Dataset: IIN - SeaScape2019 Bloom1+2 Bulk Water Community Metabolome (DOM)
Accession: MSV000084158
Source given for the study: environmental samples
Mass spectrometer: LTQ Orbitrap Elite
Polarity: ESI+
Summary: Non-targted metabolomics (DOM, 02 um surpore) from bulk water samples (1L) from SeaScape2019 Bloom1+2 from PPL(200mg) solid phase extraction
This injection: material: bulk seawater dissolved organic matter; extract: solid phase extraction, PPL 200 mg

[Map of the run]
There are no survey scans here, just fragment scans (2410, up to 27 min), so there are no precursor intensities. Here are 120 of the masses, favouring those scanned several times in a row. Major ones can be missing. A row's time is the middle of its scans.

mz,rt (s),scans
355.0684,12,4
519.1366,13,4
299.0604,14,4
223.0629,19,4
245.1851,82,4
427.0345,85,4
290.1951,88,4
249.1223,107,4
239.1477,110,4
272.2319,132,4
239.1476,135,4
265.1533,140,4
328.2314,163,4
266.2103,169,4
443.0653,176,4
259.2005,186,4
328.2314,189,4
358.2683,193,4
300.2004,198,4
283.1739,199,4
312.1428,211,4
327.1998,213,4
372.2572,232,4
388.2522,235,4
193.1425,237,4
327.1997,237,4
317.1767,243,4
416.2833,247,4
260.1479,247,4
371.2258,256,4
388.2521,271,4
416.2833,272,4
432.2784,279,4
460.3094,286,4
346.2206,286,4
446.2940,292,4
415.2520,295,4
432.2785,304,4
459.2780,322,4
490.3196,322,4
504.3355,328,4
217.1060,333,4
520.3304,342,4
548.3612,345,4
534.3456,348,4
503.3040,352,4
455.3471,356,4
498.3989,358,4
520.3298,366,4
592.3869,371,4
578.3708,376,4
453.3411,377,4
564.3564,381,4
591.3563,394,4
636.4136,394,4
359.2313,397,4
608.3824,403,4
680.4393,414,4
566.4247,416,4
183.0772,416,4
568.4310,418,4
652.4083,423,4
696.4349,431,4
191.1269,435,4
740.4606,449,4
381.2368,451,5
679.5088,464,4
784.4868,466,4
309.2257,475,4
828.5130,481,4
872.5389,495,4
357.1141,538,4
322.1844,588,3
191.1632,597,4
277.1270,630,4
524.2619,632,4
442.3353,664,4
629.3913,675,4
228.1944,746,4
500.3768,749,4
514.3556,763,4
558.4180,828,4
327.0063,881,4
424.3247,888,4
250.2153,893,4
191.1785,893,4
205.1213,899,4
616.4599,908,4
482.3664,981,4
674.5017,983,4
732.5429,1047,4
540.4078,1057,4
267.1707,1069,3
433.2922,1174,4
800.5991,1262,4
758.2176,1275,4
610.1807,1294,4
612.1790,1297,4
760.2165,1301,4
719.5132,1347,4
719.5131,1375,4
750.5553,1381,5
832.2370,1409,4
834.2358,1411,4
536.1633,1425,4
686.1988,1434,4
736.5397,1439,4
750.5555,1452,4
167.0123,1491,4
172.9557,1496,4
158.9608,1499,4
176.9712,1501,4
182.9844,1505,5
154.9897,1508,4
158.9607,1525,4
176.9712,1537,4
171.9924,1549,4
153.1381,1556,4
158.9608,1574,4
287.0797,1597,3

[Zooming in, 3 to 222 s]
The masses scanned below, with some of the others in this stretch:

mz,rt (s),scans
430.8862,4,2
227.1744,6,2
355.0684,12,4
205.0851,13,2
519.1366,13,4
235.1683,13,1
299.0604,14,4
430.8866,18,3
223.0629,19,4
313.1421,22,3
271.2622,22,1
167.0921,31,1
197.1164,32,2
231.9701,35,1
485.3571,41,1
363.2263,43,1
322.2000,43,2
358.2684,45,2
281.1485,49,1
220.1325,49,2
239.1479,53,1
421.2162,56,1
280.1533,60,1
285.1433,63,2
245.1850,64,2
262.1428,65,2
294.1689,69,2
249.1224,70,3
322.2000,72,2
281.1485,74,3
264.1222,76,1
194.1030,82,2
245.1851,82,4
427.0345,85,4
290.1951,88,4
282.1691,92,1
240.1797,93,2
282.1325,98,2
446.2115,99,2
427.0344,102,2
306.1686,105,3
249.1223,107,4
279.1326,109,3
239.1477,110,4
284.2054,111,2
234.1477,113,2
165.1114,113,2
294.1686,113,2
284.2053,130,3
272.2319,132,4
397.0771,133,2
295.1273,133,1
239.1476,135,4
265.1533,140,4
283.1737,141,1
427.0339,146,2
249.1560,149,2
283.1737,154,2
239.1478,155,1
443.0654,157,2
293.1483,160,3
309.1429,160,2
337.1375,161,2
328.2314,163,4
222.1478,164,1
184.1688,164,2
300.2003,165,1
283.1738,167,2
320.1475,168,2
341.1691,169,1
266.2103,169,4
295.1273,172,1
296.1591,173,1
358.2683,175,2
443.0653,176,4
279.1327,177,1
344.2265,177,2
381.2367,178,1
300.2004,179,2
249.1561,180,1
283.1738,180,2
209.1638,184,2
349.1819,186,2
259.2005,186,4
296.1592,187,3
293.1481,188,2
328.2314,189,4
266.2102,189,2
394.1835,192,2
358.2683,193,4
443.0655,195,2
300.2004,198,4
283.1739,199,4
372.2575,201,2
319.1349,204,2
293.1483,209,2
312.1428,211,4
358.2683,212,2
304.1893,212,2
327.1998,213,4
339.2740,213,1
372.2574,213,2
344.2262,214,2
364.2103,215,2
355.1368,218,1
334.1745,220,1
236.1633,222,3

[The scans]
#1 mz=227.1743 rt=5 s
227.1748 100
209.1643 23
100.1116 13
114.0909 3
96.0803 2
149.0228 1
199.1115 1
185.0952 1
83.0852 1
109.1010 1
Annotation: Ion formula C12H23N2O2+; adduct and structure open.
Assigned peaks: 227.1748 C12H23N2O2+ precursor; 209.1643 C12H21N2O+; 114.0909 C6H12NO+; 100.1116 C6H14N+; 96.0803 C6H10N+

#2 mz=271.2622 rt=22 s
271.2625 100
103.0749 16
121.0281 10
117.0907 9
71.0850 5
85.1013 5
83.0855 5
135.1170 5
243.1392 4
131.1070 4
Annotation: Likely formula C17H34O2 ([M+H]+, ion C17H35O2+).
Assigned peaks: 271.2625 C17H35O2+ precursor; 135.1170 C10H15+; 131.1070 C7H15O2+; 117.0907 C6H13O2+; 103.0749 C5H11O2+; 85.1013 C6H13+; 83.0855 C6H11+; 71.0850 C5H11+

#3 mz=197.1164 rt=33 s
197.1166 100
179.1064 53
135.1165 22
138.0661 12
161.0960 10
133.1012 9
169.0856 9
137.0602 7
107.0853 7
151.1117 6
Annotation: [M+H]+ of C11H16O3. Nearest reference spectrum Loliolide, CC1(C)CC(O)CC2(C)OC(=O)C=C12; the fit is partial, so an isomer is as likely.
Assigned peaks: 197.1166 C11H17O3+ precursor; 179.1064 C11H15O2+; 161.0960 C11H13O+; 151.1117 C10H15O+; 137.0602 C8H9O2+; 135.1165 C10H15+; 133.1012 C10H13+; 107.0853 C8H11+

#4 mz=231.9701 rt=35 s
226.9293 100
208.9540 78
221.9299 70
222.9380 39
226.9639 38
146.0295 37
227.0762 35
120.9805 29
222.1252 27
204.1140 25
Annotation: Formula: undetermined. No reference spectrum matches.

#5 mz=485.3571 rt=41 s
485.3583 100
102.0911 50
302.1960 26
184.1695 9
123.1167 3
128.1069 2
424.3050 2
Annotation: Likely CC1(C)CC(OC(=O)CCC(=O)OC2CC(C)(C)N(CCO)C(C)(C)C2)CC(C)(C)N1CCO (C26H48N2O6, [M+H]+). Likely class: Piperidines.
Chance of each structure for C26H48N2O6 [M+H]+: CC1(C)CC(OC(=O)CCC(=O)OC2CC(C)(C)N(CCO)C(C)(C)C2)CC(C)(C)N1CCO (0.72); CCON1C(C)(C)CC(OC(=O)CCC(=O)OC2CC(C)(C)N(OCC)C(C)(C)C2)CC1(C)C (0.04); not listed (0.24)
Assigned peaks: 485.3583 C26H49N2O6+ precursor; 302.1960 C15H28NO5+ (piece *OC(=O)CCC(=O)OC1CC(C)(C)N(CCO)C(C)(C)C1); 184.1695 C11H22NO+ (piece *C1CC(C)(C)N(CCO)C(C)(C)C1); 128.1069 C7H14NO+; 123.1167 C9H15+; 102.0911 C5H12NO+

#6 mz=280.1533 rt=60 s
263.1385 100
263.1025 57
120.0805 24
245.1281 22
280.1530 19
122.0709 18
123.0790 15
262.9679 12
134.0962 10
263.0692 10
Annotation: Likely metal adduct ion.

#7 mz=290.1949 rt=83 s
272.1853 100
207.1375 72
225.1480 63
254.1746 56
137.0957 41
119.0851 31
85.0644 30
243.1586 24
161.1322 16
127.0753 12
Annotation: Ion formula C14H28NO5+; adduct and structure open.
Assigned peaks: 272.1853 C14H26NO4+; 254.1746 C14H24NO3+; 243.1586 C13H23O4+; 225.1480 C13H21O3+; 207.1375 C13H19O2+; 161.1322 C12H17+; 137.0957 C9H13O+; 127.0753 C7H11O2+; 119.0851 C9H11+; 85.0644 C5H9O+

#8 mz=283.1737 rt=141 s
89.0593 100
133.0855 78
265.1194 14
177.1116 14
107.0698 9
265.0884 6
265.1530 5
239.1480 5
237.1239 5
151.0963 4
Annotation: Tentative: Hexaethylene glycol (C12H26O7, [M+H]+), OCCOCCOCCOCCOCCOCCO, or a close isomer.
Assigned peaks: 239.1480 C10H23O6+; 177.1116 C8H17O4+; 151.0963 C6H15O4+; 133.0855 C6H13O3+; 89.0593 C4H9O2+

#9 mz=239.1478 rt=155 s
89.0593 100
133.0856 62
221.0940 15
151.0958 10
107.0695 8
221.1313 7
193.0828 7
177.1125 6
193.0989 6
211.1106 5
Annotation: Ranked ion formulas (unconfirmed): C10H23O6+, score 0.65. If right, neutral C10H22O6, [M+H]+. Under C10H23O6+: fragment formulas: 177.1125 C8H17O4+, 151.0958 C6H15O4+, 133.0856 C6H13O3+, 107.0695 C4H11O3+, 89.0593 C4H9O2+. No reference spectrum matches.

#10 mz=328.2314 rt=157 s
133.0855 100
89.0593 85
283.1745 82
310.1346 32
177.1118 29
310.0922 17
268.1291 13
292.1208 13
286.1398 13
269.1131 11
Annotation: Best ion formula, uncertain: C14H34NO7+.
Chance of each structure for C14H30O7 [M+NH4]+: CCOCCOCCOCCOCCOCCOCCO (0.15); CCC(O)COCCOCCOCCOCCOCCO (0.04); not listed (0.81)
Assigned peaks: 283.1745 C12H27O7+; 177.1118 C8H17O4+; 133.0855 C6H13O3+; 89.0593 C4H9O2+

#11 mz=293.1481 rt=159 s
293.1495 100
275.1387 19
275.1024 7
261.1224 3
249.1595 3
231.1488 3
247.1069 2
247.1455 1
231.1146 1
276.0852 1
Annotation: Tentatively Epiderstatin, CC1CC(C)C(O)=NC1=CC(=O)CC1CC(=O)N=C(O)C1 (C15H20N2O4, [M+H]+).
Chance of each structure for C15H20N2O4 [M+H]+: Epiderstatin, CC1CC(C)C(O)=NC1=CC(=O)CC1CC(=O)N=C(O)C1 (0.55); CC1(C)CC(=N)C(=C(O)CC2CC(=O)NC(=O)C2)C(=O)C1 (0.03); not listed (0.42)
Assigned peaks: 293.1495 C15H21N2O4+ precursor; 275.1387 C15H19N2O3+; 261.1224 C14H17N2O3+; 249.1595 C14H21N2O2+; 247.1069 C13H15N2O3+; 231.1488 C14H19N2O+

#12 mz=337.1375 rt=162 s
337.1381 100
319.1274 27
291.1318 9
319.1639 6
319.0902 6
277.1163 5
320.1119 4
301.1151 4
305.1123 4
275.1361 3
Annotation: Best ion formula, uncertain: C16H21N2O6+.
Assigned peaks: 337.1381 C16H21N2O6+ precursor; 320.1119 C16H18NO6+; 319.1274 C16H19N2O5+; 305.1123 C15H17N2O5+; 277.1163 C14H17N2O4+

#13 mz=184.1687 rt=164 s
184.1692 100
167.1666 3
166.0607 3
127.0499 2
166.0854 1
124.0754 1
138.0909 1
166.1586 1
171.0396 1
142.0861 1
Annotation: Likely formula C11H21NO ([M+H]+, ion C11H22NO+).

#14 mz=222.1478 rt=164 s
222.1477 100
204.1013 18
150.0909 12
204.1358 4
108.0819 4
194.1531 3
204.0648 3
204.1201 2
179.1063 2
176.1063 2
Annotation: Best ion formula, uncertain: C13H20NO2+. The call may need more than this one scan.

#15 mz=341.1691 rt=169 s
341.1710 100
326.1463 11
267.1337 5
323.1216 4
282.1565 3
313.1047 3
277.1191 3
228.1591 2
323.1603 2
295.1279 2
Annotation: Losses from the precursor: H2O to 323.1603, C2H6O to 295.1279. Formula: undetermined. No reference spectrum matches.

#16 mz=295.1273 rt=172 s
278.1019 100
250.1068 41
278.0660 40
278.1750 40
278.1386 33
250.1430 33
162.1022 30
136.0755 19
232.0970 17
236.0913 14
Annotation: Likely formula C14H18N2O5 ([M+H]+, ion C14H19N2O5+).
Assigned peaks: 278.1019 C14H16NO5+; 250.1068 C13H16NO4+; 236.0913 C12H14NO4+; 232.0970 C13H14NO3+; 136.0755 C8H10NO+

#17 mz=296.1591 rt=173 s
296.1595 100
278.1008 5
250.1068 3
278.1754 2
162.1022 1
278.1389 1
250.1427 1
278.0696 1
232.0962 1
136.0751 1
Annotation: Best ion formula, uncertain: C14H22N3O4+. This ion alone may not settle the call.

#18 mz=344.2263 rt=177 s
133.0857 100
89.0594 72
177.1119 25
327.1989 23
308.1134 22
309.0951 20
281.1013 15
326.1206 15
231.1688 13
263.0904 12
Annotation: heptaethylene glycol, OCCOCCOCCOCCOCCOCCOCCO; C14H30O8, [M+NH4]+. No standard was run.
Chance of each structure for C14H30O8 [M+NH4]+: heptaethylene glycol, OCCOCCOCCOCCOCCOCCOCCO (1.00); not listed (0.00)
Assigned peaks: 177.1119 C8H17O4+ (piece *CCOCCOCCOCCO); 133.0857 C6H13O3+ (piece *CCOCCOCCO); 89.0594 C4H9O2+ (piece *CCOCCO)

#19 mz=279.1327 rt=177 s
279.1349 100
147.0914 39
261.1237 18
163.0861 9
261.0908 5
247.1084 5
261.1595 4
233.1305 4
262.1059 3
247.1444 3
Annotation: Losses from the precursor: H2O to 261.1237, C5H8O4 to 147.0914. Small ions: 147.0914 C9H11N2+. Formula: undetermined. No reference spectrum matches.

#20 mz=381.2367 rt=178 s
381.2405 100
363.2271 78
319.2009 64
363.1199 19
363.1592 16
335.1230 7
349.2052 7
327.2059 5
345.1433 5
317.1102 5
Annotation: Losses from the precursor: H2O to 363.2271. Ranked ion formulas (unconfirmed): C20H33N2O5+, score 0.84. If right, neutral C20H32N2O5, [M+H]+. Under C20H33N2O5+: fragments: 363.2271 C20H31N2O4+, 327.2059 C20H27N2O2+, 319.2009 C18H27N2O3+. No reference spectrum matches.

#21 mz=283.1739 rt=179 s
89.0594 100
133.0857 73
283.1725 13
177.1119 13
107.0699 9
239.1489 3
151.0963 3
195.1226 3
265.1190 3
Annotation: Putatively Hexaethylene glycol (C12H26O7, [M+H]+): OCCOCCOCCOCCOCCOCCO. Compound class: Organic oxygen compounds > Organooxygen compounds.
Assigned peaks: 283.1725 C12H27O7+ precursor; 239.1489 C10H23O6+; 195.1226 C8H19O5+ (piece *OCCOCCOCCOCCO); 177.1119 C8H17O4+ (piece *CCOCCOCCOCCO); 151.0963 C6H15O4+ (piece *OCCOCCOCCO); 133.0857 C6H13O3+ (piece *CCOCCOCCO); 89.0594 C4H9O2+ (piece *CCOCCO)

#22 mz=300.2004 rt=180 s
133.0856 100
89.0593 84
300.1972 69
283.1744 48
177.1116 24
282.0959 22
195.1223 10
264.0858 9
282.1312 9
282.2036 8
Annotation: Comes out with scan 21, and together they fit one molecule, C12H26O7, as [M+H]+ there and [M+NH4]+ here. Going by this scan only: Losses from the precursor: NH3 to 283.1744. Small ions: 89.0593 C4H9O2+. Formula: undetermined. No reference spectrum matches.

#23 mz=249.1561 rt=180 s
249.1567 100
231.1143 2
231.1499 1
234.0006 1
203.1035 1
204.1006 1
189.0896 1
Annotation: Ion formula C12H22N2NaO2+; adduct and structure open. This ion alone may not settle the call.

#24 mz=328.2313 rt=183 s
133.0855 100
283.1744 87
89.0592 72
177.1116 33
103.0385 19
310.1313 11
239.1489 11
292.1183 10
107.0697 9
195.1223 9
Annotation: Tentatively CCOCCOCCOCCOCCOCCOCCO (C14H30O7, [M+NH4]+). Likely class: Organooxygen compounds.
Chance of each structure for C14H30O7 [M+NH4]+: CCOCCOCCOCCOCCOCCOCCO (0.59); not listed (0.41)
Assigned peaks: 283.1744 C12H27O7+; 239.1489 C10H23O6+; 195.1223 C8H19O5+; 177.1116 C8H17O4+; 133.0855 C6H13O3+; 107.0697 C4H11O3+; 103.0385 C4H7O3+; 89.0592 C4H9O2+

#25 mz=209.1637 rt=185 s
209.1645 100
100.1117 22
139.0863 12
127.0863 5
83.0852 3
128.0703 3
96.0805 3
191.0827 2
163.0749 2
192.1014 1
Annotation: Ion formula C12H21N2O+; adduct and structure open.
Assigned peaks: 209.1645 C12H21N2O+ precursor; 139.0863 C7H11N2O+; 127.0863 C6H11N2O+; 100.1117 C6H14N+; 96.0805 C6H10N+; 83.0852 C6H11+

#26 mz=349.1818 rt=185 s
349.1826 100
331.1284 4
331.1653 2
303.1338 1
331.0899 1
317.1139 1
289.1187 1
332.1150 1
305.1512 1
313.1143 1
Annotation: Ion formula C14H30NaO8+; adduct and structure open. This ion alone may not settle the call.

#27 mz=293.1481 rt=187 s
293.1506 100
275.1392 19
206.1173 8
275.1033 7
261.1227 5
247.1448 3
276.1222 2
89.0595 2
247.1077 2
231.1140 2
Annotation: Losses from the precursor: NH3 to 276.1222, H2O to 275.1392, CH4O to 261.1227, C2H6O to 247.1077. Small ions: 89.0595 C4H9O2+. Formula: undetermined. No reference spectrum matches.

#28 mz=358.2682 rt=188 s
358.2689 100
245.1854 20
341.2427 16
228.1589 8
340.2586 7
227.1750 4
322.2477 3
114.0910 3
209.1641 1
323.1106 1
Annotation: Likely 6-[6-(6-aminohexanoylamino)hexanoylamino]hexanoic acid, NCCCCCC(=O)NCCCCCC(=O)NCCCCCC(=O)O (C18H35N3O4, [M+H]+).
Chance of each structure for C18H35N3O4 [M+H]+: 6-[6-(6-aminohexanoylamino)hexanoylamino]hexanoic acid, NCCCCCC(=O)NCCCCCC(=O)NCCCCCC(=O)O (0.77); not listed (0.23)
Assigned peaks: 358.2689 C18H36N3O4+ precursor; 341.2427 C18H33N2O4+; 340.2586 C18H34N3O3+; 322.2477 C18H32N3O2+; 245.1854 C12H25N2O3+ (piece *NCCCCCC(=O)NCCCCCC(=O)O); 228.1589 C12H22NO3+ (piece *CCCCCC(=O)NCCCCCC(=O)O); 227.1750 C12H23N2O2+ (piece *C(=O)CCCCCNC(=O)CCCCCN); 209.1641 C12H21N2O+; 114.0910 C6H12NO+ (piece *C(=O)CCCCCN)

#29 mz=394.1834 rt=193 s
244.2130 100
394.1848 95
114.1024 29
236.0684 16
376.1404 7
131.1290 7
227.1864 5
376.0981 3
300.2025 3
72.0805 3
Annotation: Small ions: 131.1290 C5H15N4+, 114.1024 C5H12N3+. Formula: undetermined. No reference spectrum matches.

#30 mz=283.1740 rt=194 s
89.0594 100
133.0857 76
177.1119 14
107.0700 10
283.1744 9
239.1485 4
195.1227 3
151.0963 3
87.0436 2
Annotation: [M+H]+, C12H26O7, C(COCCOCCOCCO)OCCOCCO, Hexaethylene glycol [level 2].
Assigned peaks: 283.1744 C12H27O7+ precursor; 239.1485 C10H23O6+; 195.1227 C8H19O5+ (piece *OCCOCCOCCOCCO); 177.1119 C8H17O4+ (piece *CCOCCOCCOCCO); 151.0963 C6H15O4+ (piece *OCCOCCOCCO); 133.0857 C6H13O3+ (piece *CCOCCOCCO); 89.0594 C4H9O2+ (piece *CCOCCO); 87.0436 C4H7O2+

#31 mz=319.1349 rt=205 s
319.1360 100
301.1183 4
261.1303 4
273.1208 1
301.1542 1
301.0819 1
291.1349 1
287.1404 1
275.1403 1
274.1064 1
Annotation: Likely calcium adduct ion: CaC12H27N2O3S+.

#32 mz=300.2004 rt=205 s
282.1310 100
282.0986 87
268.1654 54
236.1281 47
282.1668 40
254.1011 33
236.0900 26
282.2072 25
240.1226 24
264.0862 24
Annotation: Appears at about the same time as scan 30, and the two masses fit one molecule, C12H26O7, as [M+H]+ there and [M+NH4]+ here. Without that clue: Formula: undetermined. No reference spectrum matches.

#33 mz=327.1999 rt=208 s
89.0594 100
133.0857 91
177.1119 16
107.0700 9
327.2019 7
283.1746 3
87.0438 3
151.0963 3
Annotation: Ion formula C14H31O8+; adduct and structure open.
Assigned peaks: 327.2019 C14H31O8+ precursor; 177.1119 C8H17O4+; 133.0857 C6H13O3+; 107.0700 C4H11O3+; 89.0594 C4H9O2+

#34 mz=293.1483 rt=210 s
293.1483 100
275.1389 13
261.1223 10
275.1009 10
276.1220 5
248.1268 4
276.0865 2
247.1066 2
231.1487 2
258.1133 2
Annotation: Ion formula C15H21N2O4+; adduct and structure open.
Assigned peaks: 293.1483 C15H21N2O4+ precursor; 276.1220 C15H18NO4+; 275.1389 C15H19N2O3+; 261.1223 C14H17N2O3+; 248.1268 C14H18NO3+; 247.1066 C13H15N2O3+; 231.1487 C14H19N2O+

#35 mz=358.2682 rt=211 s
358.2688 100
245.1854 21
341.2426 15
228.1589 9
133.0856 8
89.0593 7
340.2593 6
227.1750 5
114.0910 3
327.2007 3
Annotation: Likely 6-[6-(6-aminohexanoylamino)hexanoylamino]hexanoic acid, NCCCCCC(=O)NCCCCCC(=O)NCCCCCC(=O)O (C18H35N3O4, [M+H]+).
Chance of each structure for C18H35N3O4 [M+H]+: 6-[6-(6-aminohexanoylamino)hexanoylamino]hexanoic acid, NCCCCCC(=O)NCCCCCC(=O)NCCCCCC(=O)O (0.74); not listed (0.26)
Assigned peaks: 358.2688 C18H36N3O4+ precursor; 341.2426 C18H33N2O4+; 340.2593 C18H34N3O3+; 245.1854 C12H25N2O3+ (piece *NCCCCCC(=O)NCCCCCC(=O)O); 228.1589 C12H22NO3+ (piece *CCCCCC(=O)NCCCCCC(=O)O); 227.1750 C12H23N2O2+ (piece *C(=O)CCCCCNC(=O)CCCCCN); 114.0910 C6H12NO+ (piece *C(=O)CCCCCN)

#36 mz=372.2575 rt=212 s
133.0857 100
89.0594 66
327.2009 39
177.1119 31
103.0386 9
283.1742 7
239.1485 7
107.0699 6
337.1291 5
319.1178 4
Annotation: Likely formula C16H34O8 ([M+NH4]+, ion C16H38NO8+). Likely class: Organooxygen compounds.
Chance of each structure for C16H34O8 [M+NH4]+: CCOCCOCCOCCOCCOCCOCCOCCO (0.20); not listed (0.80)
Assigned peaks: 327.2009 C14H31O8+; 283.1742 C12H27O7+; 239.1485 C10H23O6+; 177.1119 C8H17O4+; 133.0857 C6H13O3+; 107.0699 C4H11O3+; 103.0386 C4H7O3+; 89.0594 C4H9O2+

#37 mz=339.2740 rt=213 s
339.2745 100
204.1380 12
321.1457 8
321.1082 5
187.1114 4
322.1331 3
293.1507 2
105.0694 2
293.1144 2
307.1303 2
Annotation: Small ions: 105.0694 C8H9+. Formula: undetermined. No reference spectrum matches.

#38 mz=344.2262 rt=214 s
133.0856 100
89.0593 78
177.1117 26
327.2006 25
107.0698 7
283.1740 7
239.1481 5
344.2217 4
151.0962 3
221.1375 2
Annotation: heptaethylene glycol, OCCOCCOCCOCCOCCOCCOCCO; C14H30O8, [M+NH4]+. No standard was run. Likely class: Organooxygen compounds.
Chance of each structure for C14H30O8 [M+NH4]+: heptaethylene glycol, OCCOCCOCCOCCOCCOCCOCCO (0.96); not listed (0.04)
Assigned peaks: 327.2006 C14H31O8+; 283.1740 C12H27O7+ (piece *OCCOCCOCCOCCOCCOCCO); 239.1481 C10H23O6+ (piece *OCCOCCOCCOCCOCCO); 177.1117 C8H17O4+ (piece *CCOCCOCCOCCO); 133.0856 C6H13O3+ (piece *CCOCCOCCO); 107.0698 C4H11O3+ (piece *OCCOCCO); 89.0593 C4H9O2+ (piece *CCOCCO)

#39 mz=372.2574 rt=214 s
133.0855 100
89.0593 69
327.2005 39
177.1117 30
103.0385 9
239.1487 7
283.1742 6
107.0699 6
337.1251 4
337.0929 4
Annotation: Likely formula C16H34O8 ([M+NH4]+, ion C16H38NO8+).
Chance of each structure for C16H34O8 [M+NH4]+: CCOCCOCCOCCOCCOCCOCCOCCO (0.20); not listed (0.80)
Assigned peaks: 327.2005 C14H31O8+; 283.1742 C12H27O7+; 239.1487 C10H23O6+; 177.1117 C8H17O4+; 133.0855 C6H13O3+; 107.0699 C4H11O3+; 103.0385 C4H7O3+; 89.0593 C4H9O2+

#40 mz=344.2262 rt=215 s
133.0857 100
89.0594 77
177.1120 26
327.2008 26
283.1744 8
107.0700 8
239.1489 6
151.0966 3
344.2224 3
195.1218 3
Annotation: heptaethylene glycol, OCCOCCOCCOCCOCCOCCOCCO; C14H30O8, [M+NH4]+. No standard was run. Likely class: Organooxygen compounds.
Chance of each structure for C14H30O8 [M+NH4]+: heptaethylene glycol, OCCOCCOCCOCCOCCOCCOCCO (0.96); not listed (0.04)
Assigned peaks: 327.2008 C14H31O8+; 283.1744 C12H27O7+ (piece *OCCOCCOCCOCCOCCOCCO); 239.1489 C10H23O6+ (piece *OCCOCCOCCOCCOCCO); 177.1120 C8H17O4+ (piece *CCOCCOCCOCCO); 133.0857 C6H13O3+ (piece *CCOCCOCCO); 107.0700 C4H11O3+ (piece *OCCOCCO); 89.0594 C4H9O2+ (piece *CCOCCO)

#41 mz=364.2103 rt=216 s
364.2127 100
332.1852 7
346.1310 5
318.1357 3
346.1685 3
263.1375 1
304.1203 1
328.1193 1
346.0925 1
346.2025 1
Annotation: Losses from the precursor: CH4O to 332.1852. Formula: undetermined. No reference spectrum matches.

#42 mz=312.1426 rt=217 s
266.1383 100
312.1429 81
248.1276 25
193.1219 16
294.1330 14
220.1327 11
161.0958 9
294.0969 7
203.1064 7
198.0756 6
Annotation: Level 2: 3-Pyrrolidineacetic acid, 2-carboxy-4-[(1Z,3E,5R)-5-carboxy-1-methyl-1,3-hexadien-1-yl]-, (2S,3S,4S)- | C15H21NO6 | [M+H]+ | C(=O)(O)C(C)C=CC=C(C)C1CNC(C(=O)O)C1CC(=O)O. Class: Carboxylic acids and derivatives.
Assigned peaks: 312.1429 C15H22NO6+ precursor; 294.1330 C15H20NO5+; 266.1383 C14H20NO4+; 248.1276 C14H18NO3+; 220.1327 C13H18NO2+; 203.1064 C13H15O2+; 198.0756 C9H12NO4+; 193.1219 C12H17O2+; 161.0958 C11H13O+

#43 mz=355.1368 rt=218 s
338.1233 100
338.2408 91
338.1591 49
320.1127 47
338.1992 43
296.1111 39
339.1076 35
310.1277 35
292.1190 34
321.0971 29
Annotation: Formula: undetermined. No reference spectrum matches.

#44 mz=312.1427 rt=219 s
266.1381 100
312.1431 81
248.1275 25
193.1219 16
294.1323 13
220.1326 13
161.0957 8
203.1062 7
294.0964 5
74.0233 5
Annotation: Neutral formula C15H21NO6 ([M+H]+); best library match 3-Pyrrolidineacetic acid, 2-carboxy-4-[(1Z,3E,5R)-5-carboxy-1-methyl-1,3-hexadien-1-yl]-, (2S,3S,4S)-, SMILES CC(=CC=CC(C)C(=O)O)C1CNC(C(=O)O)C1CC(=O)O.
Assigned peaks: 312.1431 C15H22NO6+ precursor; 294.1323 C15H20NO5+; 266.1381 C14H20NO4+; 248.1275 C14H18NO3+; 220.1326 C13H18NO2+; 203.1062 C13H15O2+; 193.1219 C12H17O2+; 161.0957 C11H13O+; 74.0233 C2H4NO2+

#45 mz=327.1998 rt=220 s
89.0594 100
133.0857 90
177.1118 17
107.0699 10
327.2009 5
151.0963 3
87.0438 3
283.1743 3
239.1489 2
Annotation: heptaethylene glycol, OCCOCCOCCOCCOCCOCCOCCO; C14H30O8, [M+H]+. No standard was run. Likely class: Organooxygen compounds.
Chance of each structure for C14H30O8 [M+H]+: heptaethylene glycol, OCCOCCOCCOCCOCCOCCOCCO (0.97); not listed (0.03)
Assigned peaks: 327.2009 C14H31O8+ precursor; 177.1118 C8H17O4+ (piece *CCOCCOCCOCCO); 133.0857 C6H13O3+ (piece *CCOCCOCCO); 107.0699 C4H11O3+ (piece *OCCOCCO); 89.0594 C4H9O2+ (piece *CCOCCO)

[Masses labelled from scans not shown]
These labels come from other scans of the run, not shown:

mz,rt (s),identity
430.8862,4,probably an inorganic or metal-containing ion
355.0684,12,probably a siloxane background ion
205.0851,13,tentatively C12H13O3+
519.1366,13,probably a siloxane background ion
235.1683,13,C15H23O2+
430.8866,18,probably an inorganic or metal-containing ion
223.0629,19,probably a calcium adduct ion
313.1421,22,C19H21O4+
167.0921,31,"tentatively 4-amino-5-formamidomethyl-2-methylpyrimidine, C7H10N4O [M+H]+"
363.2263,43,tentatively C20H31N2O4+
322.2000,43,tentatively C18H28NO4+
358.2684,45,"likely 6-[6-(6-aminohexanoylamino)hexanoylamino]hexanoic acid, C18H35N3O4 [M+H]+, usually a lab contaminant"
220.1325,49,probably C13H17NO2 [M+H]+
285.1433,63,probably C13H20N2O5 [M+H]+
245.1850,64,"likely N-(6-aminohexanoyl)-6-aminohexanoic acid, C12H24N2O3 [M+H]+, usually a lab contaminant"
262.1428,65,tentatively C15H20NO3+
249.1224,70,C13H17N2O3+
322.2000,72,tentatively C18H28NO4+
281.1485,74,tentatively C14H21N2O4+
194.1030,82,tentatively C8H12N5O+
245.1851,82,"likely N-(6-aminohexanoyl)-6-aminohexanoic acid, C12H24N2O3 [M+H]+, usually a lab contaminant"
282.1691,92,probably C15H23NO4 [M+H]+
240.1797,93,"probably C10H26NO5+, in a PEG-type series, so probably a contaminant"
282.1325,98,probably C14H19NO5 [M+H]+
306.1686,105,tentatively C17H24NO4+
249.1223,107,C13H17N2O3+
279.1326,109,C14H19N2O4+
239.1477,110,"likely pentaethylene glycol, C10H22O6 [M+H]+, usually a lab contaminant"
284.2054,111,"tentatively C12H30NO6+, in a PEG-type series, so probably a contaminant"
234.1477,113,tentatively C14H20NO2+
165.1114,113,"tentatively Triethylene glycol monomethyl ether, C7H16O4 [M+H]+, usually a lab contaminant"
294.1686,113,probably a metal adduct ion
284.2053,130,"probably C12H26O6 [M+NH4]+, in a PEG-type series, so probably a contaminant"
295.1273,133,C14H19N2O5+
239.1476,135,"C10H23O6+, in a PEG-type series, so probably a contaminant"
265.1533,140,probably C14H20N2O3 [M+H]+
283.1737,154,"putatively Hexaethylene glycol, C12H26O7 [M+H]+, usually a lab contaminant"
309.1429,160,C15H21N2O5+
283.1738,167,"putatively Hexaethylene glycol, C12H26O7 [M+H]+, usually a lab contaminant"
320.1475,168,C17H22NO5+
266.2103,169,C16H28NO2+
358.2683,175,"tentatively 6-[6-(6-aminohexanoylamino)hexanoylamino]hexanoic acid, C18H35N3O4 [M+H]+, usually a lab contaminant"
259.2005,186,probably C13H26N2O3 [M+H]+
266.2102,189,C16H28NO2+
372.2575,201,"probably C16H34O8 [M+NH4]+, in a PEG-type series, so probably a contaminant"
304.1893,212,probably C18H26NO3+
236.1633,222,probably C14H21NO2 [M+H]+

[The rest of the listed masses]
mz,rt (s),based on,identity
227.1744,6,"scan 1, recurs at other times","C12H23N2O2+ (perhaps background, or a peak's tail)"
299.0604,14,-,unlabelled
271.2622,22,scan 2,probably C17H34O2 [M+H]+
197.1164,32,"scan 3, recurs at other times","tentatively Loliolide or an isomer, C11H16O3 [M+H]+ (perhaps background, or a peak's tail)"
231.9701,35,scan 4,unlabelled
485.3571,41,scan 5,"likely CC1(C)CC(OC(=O)CCC(=O)OC2CC(C)(C)N(CCO)C(C)(C)C2)CC(C)(C)N1CCO, C26H48N2O6 [M+H]+, usually a lab contaminant"
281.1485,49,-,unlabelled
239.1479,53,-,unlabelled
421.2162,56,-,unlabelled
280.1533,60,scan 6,probably a metal adduct ion
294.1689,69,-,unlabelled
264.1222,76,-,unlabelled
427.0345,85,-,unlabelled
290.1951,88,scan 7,C14H28NO5+
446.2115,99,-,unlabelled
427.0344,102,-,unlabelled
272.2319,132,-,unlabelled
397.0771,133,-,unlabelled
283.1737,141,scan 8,"tentatively Hexaethylene glycol or an isomer, C12H26O7 [M+H]+, usually a lab contaminant"
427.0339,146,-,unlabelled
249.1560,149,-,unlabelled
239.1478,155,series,"probably an ethoxylated polymer, one of a series with steps of C2H4O"
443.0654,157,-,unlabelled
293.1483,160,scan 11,"tentatively Epiderstatin, C15H20N2O4 [M+H]+"
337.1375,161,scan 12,tentatively C16H21N2O6+
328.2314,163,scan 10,"tentatively C14H34NO7+, in a PEG-type series, so probably a contaminant"
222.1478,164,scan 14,tentatively C13H20NO2+
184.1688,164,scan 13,probably C11H21NO [M+H]+
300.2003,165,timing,"probably [M+NH4]+ of the molecule that gives 283.1738 (putatively Hexaethylene glycol), usually a lab contaminant"
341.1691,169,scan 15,unlabelled
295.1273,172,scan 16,probably C14H18N2O5 [M+H]+
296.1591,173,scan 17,tentatively C14H22N3O4+
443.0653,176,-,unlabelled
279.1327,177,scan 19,unlabelled
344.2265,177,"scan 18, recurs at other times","heptaethylene glycol, C14H30O8 [M+NH4]+, usually a lab contaminant (perhaps background, or a peak's tail)"
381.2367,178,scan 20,unlabelled
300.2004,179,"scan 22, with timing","probably [M+NH4]+ of the molecule that gives 283.1738 (putatively Hexaethylene glycol), usually a lab contaminant"
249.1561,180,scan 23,probably C12H22N2NaO2+
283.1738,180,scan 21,"putatively Hexaethylene glycol, C12H26O7 [M+H]+, usually a lab contaminant"
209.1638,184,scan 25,C12H21N2O+
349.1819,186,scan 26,probably C14H30NaO8+
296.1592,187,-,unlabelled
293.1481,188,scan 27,unlabelled
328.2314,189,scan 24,"tentatively CCOCCOCCOCCOCCOCCOCCO, C14H30O7 [M+NH4]+, usually a lab contaminant"
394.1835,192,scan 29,unlabelled
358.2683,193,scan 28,"likely 6-[6-(6-aminohexanoylamino)hexanoylamino]hexanoic acid, C18H35N3O4 [M+H]+, usually a lab contaminant"
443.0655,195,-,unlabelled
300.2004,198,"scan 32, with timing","probably [M+NH4]+ of the molecule that gives 283.1739 (putatively Hexaethylene glycol), usually a lab contaminant"
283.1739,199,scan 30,"putatively Hexaethylene glycol, C12H26O7 [M+H]+, usually a lab contaminant"
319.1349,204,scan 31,probably a calcium adduct ion
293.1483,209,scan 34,C15H21N2O4+
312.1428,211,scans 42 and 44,"putatively 3-Pyrrolidineacetic acid, 2-carboxy-4-[(1Z,3E,5R)-5-carboxy-1-methyl-1,3-hexadien-1-yl]-, (2S,3S,4S)-, C15H21NO6 [M+H]+"
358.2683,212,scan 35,"likely 6-[6-(6-aminohexanoylamino)hexanoylamino]hexanoic acid, C18H35N3O4 [M+H]+, usually a lab contaminant"
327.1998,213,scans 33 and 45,"heptaethylene glycol, C14H30O8 [M+H]+, usually a lab contaminant"
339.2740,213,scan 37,unlabelled
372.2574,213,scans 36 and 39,"probably C16H34O8 [M+NH4]+, in a PEG-type series, so probably a contaminant"
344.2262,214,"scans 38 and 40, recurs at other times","heptaethylene glycol, C14H30O8 [M+NH4]+, usually a lab contaminant (perhaps background, or a peak's tail)"
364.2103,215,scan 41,unlabelled
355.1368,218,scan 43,unlabelled
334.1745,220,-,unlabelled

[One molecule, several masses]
- At 167 s, 2 masses probably come from one molecule, putatively Hexaethylene glycol (C12H26O7), usually a lab contaminant: 283.1738 [M+H]+ and 300.2003 [M+NH4]+.
- At 180 s, 2 masses probably come from one molecule, putatively Hexaethylene glycol (C12H26O7), usually a lab contaminant: 283.1738 [M+H]+ and 300.2004 [M+NH4]+.
- At 199 s, 2 masses probably come from one molecule, putatively Hexaethylene glycol (C12H26O7), usually a lab contaminant: 283.1739 [M+H]+ and 300.2004 [M+NH4]+.